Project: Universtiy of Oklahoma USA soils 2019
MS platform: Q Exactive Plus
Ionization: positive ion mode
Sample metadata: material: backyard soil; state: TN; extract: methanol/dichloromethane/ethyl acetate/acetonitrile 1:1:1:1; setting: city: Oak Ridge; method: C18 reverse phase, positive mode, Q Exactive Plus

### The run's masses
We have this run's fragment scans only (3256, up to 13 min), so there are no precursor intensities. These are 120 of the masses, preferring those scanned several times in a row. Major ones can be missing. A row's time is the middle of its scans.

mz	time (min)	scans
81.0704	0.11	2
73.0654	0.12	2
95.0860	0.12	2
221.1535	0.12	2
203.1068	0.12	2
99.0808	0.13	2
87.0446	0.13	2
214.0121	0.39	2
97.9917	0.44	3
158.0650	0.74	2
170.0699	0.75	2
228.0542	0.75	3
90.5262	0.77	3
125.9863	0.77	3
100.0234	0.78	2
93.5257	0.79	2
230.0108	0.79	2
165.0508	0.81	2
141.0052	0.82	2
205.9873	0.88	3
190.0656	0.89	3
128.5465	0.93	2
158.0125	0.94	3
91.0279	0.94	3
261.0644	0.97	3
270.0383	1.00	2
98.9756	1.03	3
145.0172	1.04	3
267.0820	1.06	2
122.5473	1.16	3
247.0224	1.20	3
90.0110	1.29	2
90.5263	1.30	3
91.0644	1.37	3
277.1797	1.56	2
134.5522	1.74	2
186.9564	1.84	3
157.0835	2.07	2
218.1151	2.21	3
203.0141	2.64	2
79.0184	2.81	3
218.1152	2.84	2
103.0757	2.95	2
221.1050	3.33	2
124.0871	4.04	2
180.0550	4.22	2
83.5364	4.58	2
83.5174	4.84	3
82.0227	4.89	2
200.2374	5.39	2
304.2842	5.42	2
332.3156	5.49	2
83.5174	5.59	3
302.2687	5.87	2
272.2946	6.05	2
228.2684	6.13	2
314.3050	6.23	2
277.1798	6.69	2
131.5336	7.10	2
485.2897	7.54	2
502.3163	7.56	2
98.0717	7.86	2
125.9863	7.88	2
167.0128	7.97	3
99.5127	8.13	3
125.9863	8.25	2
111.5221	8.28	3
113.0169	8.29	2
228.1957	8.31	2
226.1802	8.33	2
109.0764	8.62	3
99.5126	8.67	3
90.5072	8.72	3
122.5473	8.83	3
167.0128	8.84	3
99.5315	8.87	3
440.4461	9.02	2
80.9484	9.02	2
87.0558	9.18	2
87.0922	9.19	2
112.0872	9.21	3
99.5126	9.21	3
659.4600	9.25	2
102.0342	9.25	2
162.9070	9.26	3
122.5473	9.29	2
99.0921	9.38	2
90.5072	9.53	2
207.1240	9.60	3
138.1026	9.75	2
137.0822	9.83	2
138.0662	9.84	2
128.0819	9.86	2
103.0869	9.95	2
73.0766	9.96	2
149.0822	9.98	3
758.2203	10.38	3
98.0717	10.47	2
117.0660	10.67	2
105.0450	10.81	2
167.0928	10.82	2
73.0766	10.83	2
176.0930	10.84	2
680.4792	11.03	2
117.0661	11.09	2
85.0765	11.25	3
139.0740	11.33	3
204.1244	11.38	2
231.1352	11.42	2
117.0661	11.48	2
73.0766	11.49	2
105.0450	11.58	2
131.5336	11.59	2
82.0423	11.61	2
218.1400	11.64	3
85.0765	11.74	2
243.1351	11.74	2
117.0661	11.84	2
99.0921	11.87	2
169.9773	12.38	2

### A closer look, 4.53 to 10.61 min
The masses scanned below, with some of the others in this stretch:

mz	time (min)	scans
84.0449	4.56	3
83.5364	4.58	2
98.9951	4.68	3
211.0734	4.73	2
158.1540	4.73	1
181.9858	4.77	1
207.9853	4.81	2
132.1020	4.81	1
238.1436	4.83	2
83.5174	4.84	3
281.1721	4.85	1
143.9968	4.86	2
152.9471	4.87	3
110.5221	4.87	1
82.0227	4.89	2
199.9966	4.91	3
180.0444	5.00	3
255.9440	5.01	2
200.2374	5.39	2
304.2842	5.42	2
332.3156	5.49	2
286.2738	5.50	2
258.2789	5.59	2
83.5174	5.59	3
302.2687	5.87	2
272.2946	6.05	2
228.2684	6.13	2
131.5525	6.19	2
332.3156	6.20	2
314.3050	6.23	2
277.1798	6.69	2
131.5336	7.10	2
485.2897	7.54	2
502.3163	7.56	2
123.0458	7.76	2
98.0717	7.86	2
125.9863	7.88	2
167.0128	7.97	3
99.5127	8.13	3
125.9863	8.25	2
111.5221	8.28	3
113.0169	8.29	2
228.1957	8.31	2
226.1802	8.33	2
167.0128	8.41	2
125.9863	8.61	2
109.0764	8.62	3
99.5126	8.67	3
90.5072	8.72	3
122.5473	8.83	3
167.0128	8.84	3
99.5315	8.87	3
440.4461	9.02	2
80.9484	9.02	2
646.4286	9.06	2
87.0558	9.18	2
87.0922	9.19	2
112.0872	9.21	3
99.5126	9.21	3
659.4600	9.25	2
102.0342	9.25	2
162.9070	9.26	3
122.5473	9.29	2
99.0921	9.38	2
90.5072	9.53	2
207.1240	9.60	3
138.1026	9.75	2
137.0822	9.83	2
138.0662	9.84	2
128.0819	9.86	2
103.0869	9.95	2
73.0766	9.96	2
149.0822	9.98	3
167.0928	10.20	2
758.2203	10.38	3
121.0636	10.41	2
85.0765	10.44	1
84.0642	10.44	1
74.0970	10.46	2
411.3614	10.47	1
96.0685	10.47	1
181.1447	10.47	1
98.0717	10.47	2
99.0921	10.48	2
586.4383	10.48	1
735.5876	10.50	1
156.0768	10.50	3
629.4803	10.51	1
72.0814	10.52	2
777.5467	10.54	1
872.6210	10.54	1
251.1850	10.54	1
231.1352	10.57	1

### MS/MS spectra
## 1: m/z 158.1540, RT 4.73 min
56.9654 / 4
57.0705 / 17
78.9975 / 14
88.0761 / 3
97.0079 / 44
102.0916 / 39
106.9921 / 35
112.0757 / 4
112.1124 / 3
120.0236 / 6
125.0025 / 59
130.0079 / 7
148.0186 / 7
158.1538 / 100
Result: Likely formula C9H19NO ([M+H]+, ion C9H20NO+).

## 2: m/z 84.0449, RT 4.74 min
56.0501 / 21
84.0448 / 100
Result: Likely formula C4H5NO ([M+H]+, ion C4H6NO+). A better scan would help confirm this.
Fragment ions:
- 56.0501: C3H6N+
- 84.0448: C4H6NO+ precursor

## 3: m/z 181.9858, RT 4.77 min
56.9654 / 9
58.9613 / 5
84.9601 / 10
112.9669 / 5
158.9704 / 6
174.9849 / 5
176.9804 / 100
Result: Reads as inorganic or metal-containing ion.

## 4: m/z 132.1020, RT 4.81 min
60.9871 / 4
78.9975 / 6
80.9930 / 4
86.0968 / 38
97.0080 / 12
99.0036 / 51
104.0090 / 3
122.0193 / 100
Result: Composition C6H14NO2+; not identified further. Much of the strong signal is not assigned to this ion.

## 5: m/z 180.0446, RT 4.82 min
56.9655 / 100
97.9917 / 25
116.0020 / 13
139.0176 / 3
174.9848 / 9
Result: Probably not a sample metabolite as such: calcium adduct ion, CaC6H10N3O+.

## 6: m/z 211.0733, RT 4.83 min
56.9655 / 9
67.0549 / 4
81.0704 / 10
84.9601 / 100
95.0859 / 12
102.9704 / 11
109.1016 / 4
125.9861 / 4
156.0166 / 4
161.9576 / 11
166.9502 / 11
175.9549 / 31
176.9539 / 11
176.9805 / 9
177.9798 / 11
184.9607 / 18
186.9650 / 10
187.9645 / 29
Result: Reads as inorganic or metal-containing ion.

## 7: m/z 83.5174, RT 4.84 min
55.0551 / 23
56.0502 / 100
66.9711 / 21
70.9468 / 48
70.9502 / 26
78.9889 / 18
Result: No confident formula. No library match.

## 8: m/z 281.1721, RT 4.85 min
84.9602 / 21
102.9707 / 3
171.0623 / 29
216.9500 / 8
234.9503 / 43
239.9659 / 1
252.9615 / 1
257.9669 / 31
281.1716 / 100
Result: Reads as inorganic or metal-containing ion.

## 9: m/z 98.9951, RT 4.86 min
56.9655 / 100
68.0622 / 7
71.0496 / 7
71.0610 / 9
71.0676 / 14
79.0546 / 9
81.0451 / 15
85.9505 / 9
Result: Reads as inorganic or metal-containing ion. A better scan would help confirm this.

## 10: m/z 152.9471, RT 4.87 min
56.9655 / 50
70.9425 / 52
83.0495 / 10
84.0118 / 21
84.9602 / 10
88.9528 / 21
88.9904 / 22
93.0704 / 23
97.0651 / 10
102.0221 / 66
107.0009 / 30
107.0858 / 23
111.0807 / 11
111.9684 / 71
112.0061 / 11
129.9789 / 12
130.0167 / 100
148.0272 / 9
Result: No confident formula. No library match.

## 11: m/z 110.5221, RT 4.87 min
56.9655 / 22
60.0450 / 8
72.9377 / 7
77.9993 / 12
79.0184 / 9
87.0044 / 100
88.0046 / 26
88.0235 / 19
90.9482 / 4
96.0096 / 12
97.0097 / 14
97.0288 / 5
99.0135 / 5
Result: No confident formula. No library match.

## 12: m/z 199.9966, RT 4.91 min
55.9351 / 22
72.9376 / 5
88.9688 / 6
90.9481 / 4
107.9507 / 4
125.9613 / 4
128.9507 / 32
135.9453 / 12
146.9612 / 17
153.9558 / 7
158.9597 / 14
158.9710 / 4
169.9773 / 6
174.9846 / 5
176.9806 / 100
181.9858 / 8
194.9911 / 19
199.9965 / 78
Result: Reads as inorganic or metal-containing ion.

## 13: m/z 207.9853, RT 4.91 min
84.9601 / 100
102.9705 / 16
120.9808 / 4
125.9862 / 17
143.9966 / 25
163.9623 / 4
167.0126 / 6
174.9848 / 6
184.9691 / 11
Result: Reads as inorganic or metal-containing ion.

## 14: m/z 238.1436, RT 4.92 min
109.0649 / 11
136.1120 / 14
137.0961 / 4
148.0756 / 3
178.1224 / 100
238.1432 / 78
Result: Likely formula C13H19NO3 ([M+H]+, ion C13H20NO3+). Likely class: Azoles.
Fragment ions:
- 109.0649: C7H9O+
- 136.1120: C9H14N+
- 137.0961: C9H13O+
- 178.1224: C11H16NO+
- 238.1432: C13H20NO3+ precursor

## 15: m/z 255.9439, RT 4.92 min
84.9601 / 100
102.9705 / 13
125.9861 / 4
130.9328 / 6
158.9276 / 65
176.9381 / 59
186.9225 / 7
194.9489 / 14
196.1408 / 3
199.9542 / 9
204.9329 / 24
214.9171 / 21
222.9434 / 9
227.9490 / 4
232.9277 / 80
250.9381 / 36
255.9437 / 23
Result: Reads as inorganic or metal-containing ion.

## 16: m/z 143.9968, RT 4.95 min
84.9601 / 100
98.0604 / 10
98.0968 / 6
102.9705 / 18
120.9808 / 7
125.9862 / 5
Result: Probably not a sample metabolite as such: calcium adduct ion, CaC4H5N2Na+.

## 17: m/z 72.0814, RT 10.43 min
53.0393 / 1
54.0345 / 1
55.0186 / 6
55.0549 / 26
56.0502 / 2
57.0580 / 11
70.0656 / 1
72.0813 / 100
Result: Likely formula C4H9N ([M+H]+, ion C4H10N+).
Fragment ions:
- 55.0549: C4H7+
- 56.0502: C3H6N+
- 72.0813: C4H10N+ precursor
Structure candidates, most likely first:
- 0.42 Pyrrolidine, C1CCNC1 as [M+H]+
- 0.05 1-amino-2-methylpropan-2-ol, CC(C)(O)CN as [M+H-H2O]+
- 0.53 something else

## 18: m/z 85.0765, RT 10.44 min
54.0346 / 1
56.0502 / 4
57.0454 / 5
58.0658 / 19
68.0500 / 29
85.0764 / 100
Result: Likely formula C4H8N2 ([M+H]+, ion C4H9N2+).
Fragment ions:
- 56.0502: C3H6N+
- 57.0454: C2H5N2+
- 58.0658: C3H8N+
- 68.0500: C4H6N+
- 85.0764: C4H9N2+ precursor
Structure candidates for C4H8N2 [M+H]+, most likely first:
- 0.11 4-aminobutanenitrile, N#CCCCN
- 0.04 2-methylpropane-1,3-diimine, CC(C=N)C=N
- 0.85 something else

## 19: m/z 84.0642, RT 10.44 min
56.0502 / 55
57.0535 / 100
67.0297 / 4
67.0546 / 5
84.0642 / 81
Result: Mass differences fit HCN to 57.0535. No confident formula. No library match.

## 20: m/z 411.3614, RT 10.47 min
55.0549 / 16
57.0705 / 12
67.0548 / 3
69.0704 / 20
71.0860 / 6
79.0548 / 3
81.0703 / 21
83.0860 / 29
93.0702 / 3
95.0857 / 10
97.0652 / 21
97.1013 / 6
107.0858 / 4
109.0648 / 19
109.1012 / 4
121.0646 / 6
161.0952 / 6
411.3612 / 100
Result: [M+H]+ of C29H46O; best candidate, uncertain: Stigmasta-4,22-dien-3-one, CCC(C=CC(C)C1CCC2C3CCC4=CC(=O)CCC4(C)C3CCC12C)C(C)C. Likely class: Steroids and steroid derivatives.
Fragment ions:
- 55.0549: C4H7+
- 57.0705: C4H9+
- 67.0548: C5H7+
- 69.0704: C5H9+
- 71.0860: C5H11+
- 79.0548: C6H7+
- 81.0703: C6H9+
- 83.0860: C6H11+
- 93.0702: C7H9+
- 95.0857: C7H11+
- 97.0652: C6H9O+
- 97.1013: C7H13+
- 107.0858: C8H11+
- 109.0648: C7H9O+
- 109.1012: C8H13+
- 121.0646: C8H9O+
- 411.3612: C29H47O+ precursor
Structure candidates for C29H46O [M+H]+, most likely first:
- 0.56 Stigmasta-4,22-dien-3-one, CCC(C=CC(C)C1CCC2C3CCC4=CC(=O)CCC4(C)C3CCC12C)C(C)C
- 0.44 something else

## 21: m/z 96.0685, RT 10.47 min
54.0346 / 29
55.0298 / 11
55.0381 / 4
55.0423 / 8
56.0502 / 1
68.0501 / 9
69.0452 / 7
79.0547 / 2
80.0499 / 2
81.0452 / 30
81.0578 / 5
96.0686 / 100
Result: Small ions: 81.0452 C4H5N2+, 80.0499 C5H6N+, 69.0452 C3H5N2+, 68.0501 C4H6N+, 55.0298 C2H3N2+, 54.0346 C3H4N+. No confident formula. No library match.

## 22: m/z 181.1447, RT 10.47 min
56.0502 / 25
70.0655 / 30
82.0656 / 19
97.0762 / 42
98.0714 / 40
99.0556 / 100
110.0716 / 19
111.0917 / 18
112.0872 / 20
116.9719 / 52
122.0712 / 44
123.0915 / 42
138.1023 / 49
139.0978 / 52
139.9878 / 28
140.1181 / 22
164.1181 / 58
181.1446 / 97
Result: Ion formula probably C9H17N4+.
Fragment ions:
- 56.0502: C3H6N+
- 70.0655: C4H8N+
- 82.0656: C5H8N+
- 97.0762: C5H9N2+
- 98.0714: C4H8N3+
- 110.0716: C5H8N3+
- 111.0917: C6H11N2+
- 112.0872: C5H10N3+
- 122.0712: C6H8N3+
- 123.0915: C7H11N2+
- 138.1023: C7H12N3+
- 139.0978: C6H11N4+
- 140.1181: C7H14N3+
- 164.1181: C9H14N3+
- 181.1446: C9H17N4+ precursor

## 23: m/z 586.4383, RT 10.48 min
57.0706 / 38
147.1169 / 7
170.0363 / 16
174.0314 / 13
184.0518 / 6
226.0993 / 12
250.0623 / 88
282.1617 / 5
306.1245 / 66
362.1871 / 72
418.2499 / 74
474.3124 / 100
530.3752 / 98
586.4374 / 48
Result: Likely formula C36H60NO3P ([M+H]+, ion C36H61NO3P+). Likely class: Benzene and substituted derivatives.
Fragment ions:
- 57.0706: C4H9+
- 147.1169: C11H15+
- 174.0314: C6H9NO3P+
- 250.0623: C12H13NO3P+
- 306.1245: C16H21NO3P+
- 362.1871: C20H29NO3P+
- 418.2499: C24H37NO3P+
- 474.3124: C28H45NO3P+
- 530.3752: C32H53NO3P+
- 586.4374: C36H61NO3P+ precursor
Structure candidates for C36H60NO3P [M+H]+, most likely first:
- 0.11 CCCCN(CCCC)P(=O)(Oc1ccc(C(C)(C)C)cc1C(C)(C)C)Oc1ccc(C(C)(C)C)cc1C(C)(C)C (in silico)
- 0.03 CC(C)(C)c1cc(C(C)(C)C)c(OP(N)(=O)Oc2c(C(C)(C)C)cc(C(C)(C)C)cc2C(C)(C)C)c(C(C)(C)C)c1 (in silico)
- 0.86 something else

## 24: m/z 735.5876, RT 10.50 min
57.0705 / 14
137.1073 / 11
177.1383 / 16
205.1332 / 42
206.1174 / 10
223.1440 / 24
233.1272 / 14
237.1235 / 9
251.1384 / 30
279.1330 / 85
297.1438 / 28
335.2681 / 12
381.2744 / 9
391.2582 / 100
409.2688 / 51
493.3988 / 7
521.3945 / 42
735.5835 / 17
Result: Small ions: 137.1073 C8H13N2+, 57.0705 C4H9+. Tentative formulas, best first: C43H79N2O7+, score 0.21. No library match.

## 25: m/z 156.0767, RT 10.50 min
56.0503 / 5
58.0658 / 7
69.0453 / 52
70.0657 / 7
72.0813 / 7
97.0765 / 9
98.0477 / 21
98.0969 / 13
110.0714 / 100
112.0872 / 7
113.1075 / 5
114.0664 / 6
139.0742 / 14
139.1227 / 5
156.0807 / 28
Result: Likely histidine, NC(Cc1c[nH]cn1)C(=O)O (C6H9N3O2, [M+H]+).
Fragment ions:
- 56.0503: C3H6N+
- 58.0658: C3H8N+
- 69.0453: C3H5N2+
- 70.0657: C4H8N+
- 72.0813: C4H10N+
- 97.0765: C5H9N2+
- 110.0714: C5H8N3+ histidine immonium
- 112.0872: C5H10N3+
- 114.0664: C4H8N3O+
- 139.0742: C6H9N3O+•
Structure candidates for C6H9N3O2 [M+H]+, most likely first:
- 0.76 histidine, NC(Cc1c[nH]cn1)C(=O)O
- 0.24 something else

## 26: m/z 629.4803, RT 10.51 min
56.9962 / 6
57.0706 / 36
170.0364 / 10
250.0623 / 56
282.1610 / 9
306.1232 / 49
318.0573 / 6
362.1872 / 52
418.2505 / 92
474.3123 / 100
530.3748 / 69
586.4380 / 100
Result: Small ions: 57.0706 C4H9+, 56.9962 C2HO2+. No confident formula. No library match.

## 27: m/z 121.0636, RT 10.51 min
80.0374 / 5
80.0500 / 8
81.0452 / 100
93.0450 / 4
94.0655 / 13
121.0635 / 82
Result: Small ions: 81.0452 C4H5N2+, 80.0500 C5H6N+. No confident formula. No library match.

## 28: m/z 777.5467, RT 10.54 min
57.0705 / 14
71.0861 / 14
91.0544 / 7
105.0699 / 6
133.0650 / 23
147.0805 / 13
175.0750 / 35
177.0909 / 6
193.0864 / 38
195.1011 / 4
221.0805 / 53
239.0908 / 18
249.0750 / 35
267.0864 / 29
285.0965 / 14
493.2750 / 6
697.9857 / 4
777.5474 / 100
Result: Small ions: 105.0699 C8H9+, 91.0544 C7H7+, 71.0861 C5H11+, 57.0705 C4H9+. No confident formula. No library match.

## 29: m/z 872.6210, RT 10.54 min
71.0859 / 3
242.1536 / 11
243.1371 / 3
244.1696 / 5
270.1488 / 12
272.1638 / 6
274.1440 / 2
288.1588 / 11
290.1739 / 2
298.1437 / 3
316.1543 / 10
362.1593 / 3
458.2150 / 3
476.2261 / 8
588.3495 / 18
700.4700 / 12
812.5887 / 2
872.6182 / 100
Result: Small ions: 71.0859 C5H11+. No confident formula. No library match.

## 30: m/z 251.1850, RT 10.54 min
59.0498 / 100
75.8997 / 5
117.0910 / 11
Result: Likely formula C12H26O5 ([M+H]+, ion C12H27O5+).
Fragment ions:
- 59.0498: C3H7O+
- 117.0910: C6H13O2+
Structure candidates for C12H26O5 [M+H]+, most likely first:
- 0.43 Tetrapropylene glycol, CC(O)COC(C)COC(C)COC(C)CO
- 0.07 CC(O)COC(C)COCC(C)OCC(C)O
- 0.50 something else

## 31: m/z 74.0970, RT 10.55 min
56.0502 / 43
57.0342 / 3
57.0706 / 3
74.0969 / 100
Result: Ion formula probably C4H12N+.

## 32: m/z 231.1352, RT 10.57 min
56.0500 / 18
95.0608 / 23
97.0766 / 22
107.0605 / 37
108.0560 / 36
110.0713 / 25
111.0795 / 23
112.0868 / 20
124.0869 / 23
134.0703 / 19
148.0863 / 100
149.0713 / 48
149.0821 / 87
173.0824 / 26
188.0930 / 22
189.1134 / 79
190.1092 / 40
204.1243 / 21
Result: Mass differences fit HCN to 204.1243. Tentative formulas, best first: C11H15N6+, score 0.57. If C11H15N6+: assigned product ions: 204.1243 C10H14N5+, 190.1092 C9H12N5+, 189.1134 C10H13N4+, 188.0930 C9H10N5+, 173.0824 C9H9N4+, 149.0821 C7H9N4+, 148.0863 C8H10N3+, 124.0869 C6H10N3+, 112.0868 C5H10N3+, 110.0713 C5H8N3+, 108.0560 C5H6N3+, 107.0605 C6H7N2+, 97.0766 C5H9N2+, 95.0608 C5H7N2+, 56.0500 C3H6N+. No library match.

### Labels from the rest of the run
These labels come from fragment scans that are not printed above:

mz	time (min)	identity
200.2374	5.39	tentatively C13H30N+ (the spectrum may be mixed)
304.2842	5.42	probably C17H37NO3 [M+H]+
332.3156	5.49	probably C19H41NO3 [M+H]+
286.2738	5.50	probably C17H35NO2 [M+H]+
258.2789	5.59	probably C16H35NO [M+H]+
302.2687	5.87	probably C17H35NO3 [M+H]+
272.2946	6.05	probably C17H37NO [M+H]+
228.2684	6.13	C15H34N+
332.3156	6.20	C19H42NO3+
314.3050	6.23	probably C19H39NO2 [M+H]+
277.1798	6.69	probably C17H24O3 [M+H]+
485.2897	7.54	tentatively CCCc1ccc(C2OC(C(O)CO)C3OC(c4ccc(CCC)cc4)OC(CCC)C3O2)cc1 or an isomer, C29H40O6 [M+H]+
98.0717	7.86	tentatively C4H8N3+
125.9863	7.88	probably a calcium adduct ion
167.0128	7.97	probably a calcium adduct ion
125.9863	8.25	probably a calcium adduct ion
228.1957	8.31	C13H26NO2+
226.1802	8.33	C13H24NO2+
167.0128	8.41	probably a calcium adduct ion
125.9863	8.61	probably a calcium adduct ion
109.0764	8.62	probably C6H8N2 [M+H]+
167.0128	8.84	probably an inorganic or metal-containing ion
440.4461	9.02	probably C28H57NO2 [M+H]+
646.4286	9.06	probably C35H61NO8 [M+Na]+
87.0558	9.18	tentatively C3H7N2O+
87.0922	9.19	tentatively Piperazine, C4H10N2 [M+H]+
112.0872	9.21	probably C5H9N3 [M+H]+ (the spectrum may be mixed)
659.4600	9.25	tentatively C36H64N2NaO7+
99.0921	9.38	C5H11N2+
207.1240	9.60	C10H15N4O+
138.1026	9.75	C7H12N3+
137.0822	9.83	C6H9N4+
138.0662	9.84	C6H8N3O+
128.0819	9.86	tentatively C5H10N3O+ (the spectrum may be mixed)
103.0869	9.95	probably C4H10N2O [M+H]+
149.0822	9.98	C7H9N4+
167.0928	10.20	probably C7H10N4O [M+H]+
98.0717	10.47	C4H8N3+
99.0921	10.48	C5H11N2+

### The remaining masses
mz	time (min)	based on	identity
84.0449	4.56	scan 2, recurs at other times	probably C4H5NO [M+H]+ (perhaps background, or a peak's tail)
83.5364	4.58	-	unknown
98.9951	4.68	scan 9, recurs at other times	probably an inorganic or metal-containing ion (perhaps background, or a peak's tail)
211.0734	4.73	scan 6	probably an inorganic or metal-containing ion
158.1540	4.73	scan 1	probably C9H19NO [M+H]+
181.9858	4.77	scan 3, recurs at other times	probably an inorganic or metal-containing ion (perhaps background, or a peak's tail)
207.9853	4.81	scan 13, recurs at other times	probably an inorganic or metal-containing ion (perhaps background, or a peak's tail)
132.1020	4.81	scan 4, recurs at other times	probably C6H14NO2+ (the spectrum may be mixed) (perhaps background, or a peak's tail)
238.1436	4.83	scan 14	probably C13H19NO3 [M+H]+
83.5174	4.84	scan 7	unknown
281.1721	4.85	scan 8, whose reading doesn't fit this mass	unknown
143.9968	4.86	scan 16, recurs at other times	probably a calcium adduct ion (perhaps background, or a peak's tail)
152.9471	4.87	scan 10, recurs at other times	unknown (perhaps background, or a peak's tail)
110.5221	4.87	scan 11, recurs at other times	unknown (perhaps background, or a peak's tail)
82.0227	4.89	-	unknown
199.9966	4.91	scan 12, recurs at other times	probably an inorganic or metal-containing ion (perhaps background, or a peak's tail)
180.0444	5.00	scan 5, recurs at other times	probably a calcium adduct ion (perhaps background, or a peak's tail)
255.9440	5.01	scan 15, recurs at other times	probably an inorganic or metal-containing ion (perhaps background, or a peak's tail)
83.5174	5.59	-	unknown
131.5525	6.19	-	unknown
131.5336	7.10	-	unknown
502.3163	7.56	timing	probably [M+NH4]+ of the molecule that gives 485.2897 (C29H40O6)
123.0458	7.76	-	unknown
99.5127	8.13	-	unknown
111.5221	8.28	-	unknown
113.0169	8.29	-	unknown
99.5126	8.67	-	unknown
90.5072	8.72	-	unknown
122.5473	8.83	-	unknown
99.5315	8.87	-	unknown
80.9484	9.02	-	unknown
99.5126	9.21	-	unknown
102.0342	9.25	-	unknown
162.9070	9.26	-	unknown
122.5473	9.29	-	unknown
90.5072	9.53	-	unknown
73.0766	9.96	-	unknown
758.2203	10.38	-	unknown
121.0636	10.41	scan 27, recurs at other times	unknown (perhaps background, or a peak's tail)
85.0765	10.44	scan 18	probably C4H8N2 [M+H]+
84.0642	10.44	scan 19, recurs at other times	unknown (perhaps background, or a peak's tail)
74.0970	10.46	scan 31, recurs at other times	tentatively C4H12N+ (perhaps background, or a peak's tail)
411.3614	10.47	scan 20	tentatively Stigmasta-4,22-dien-3-one, C29H46O [M+H]+
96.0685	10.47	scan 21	unknown
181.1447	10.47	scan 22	tentatively C9H17N4+
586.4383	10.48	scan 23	probably C36H60NO3P [M+H]+
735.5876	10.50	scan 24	unknown
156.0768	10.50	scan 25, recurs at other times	likely histidine, C6H9N3O2 [M+H]+ (perhaps background, or a peak's tail)
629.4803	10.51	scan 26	unknown
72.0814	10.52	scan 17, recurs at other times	probably C4H9N [M+H]+ (perhaps background, or a peak's tail)
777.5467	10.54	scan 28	unknown
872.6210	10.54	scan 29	unknown
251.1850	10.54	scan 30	probably C12H26O5 [M+H]+
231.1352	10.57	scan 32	unknown

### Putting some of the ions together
- At 7.54 min, 2 masses probably come from one molecule, tentatively CCCc1ccc(C2OC(C(O)CO)C3OC(c4ccc(CCC)cc4)OC(CCC)C3O2)cc1 or an isomer (C29H40O6): 485.2897 [M+H]+ and 502.3163 [M+NH4]+.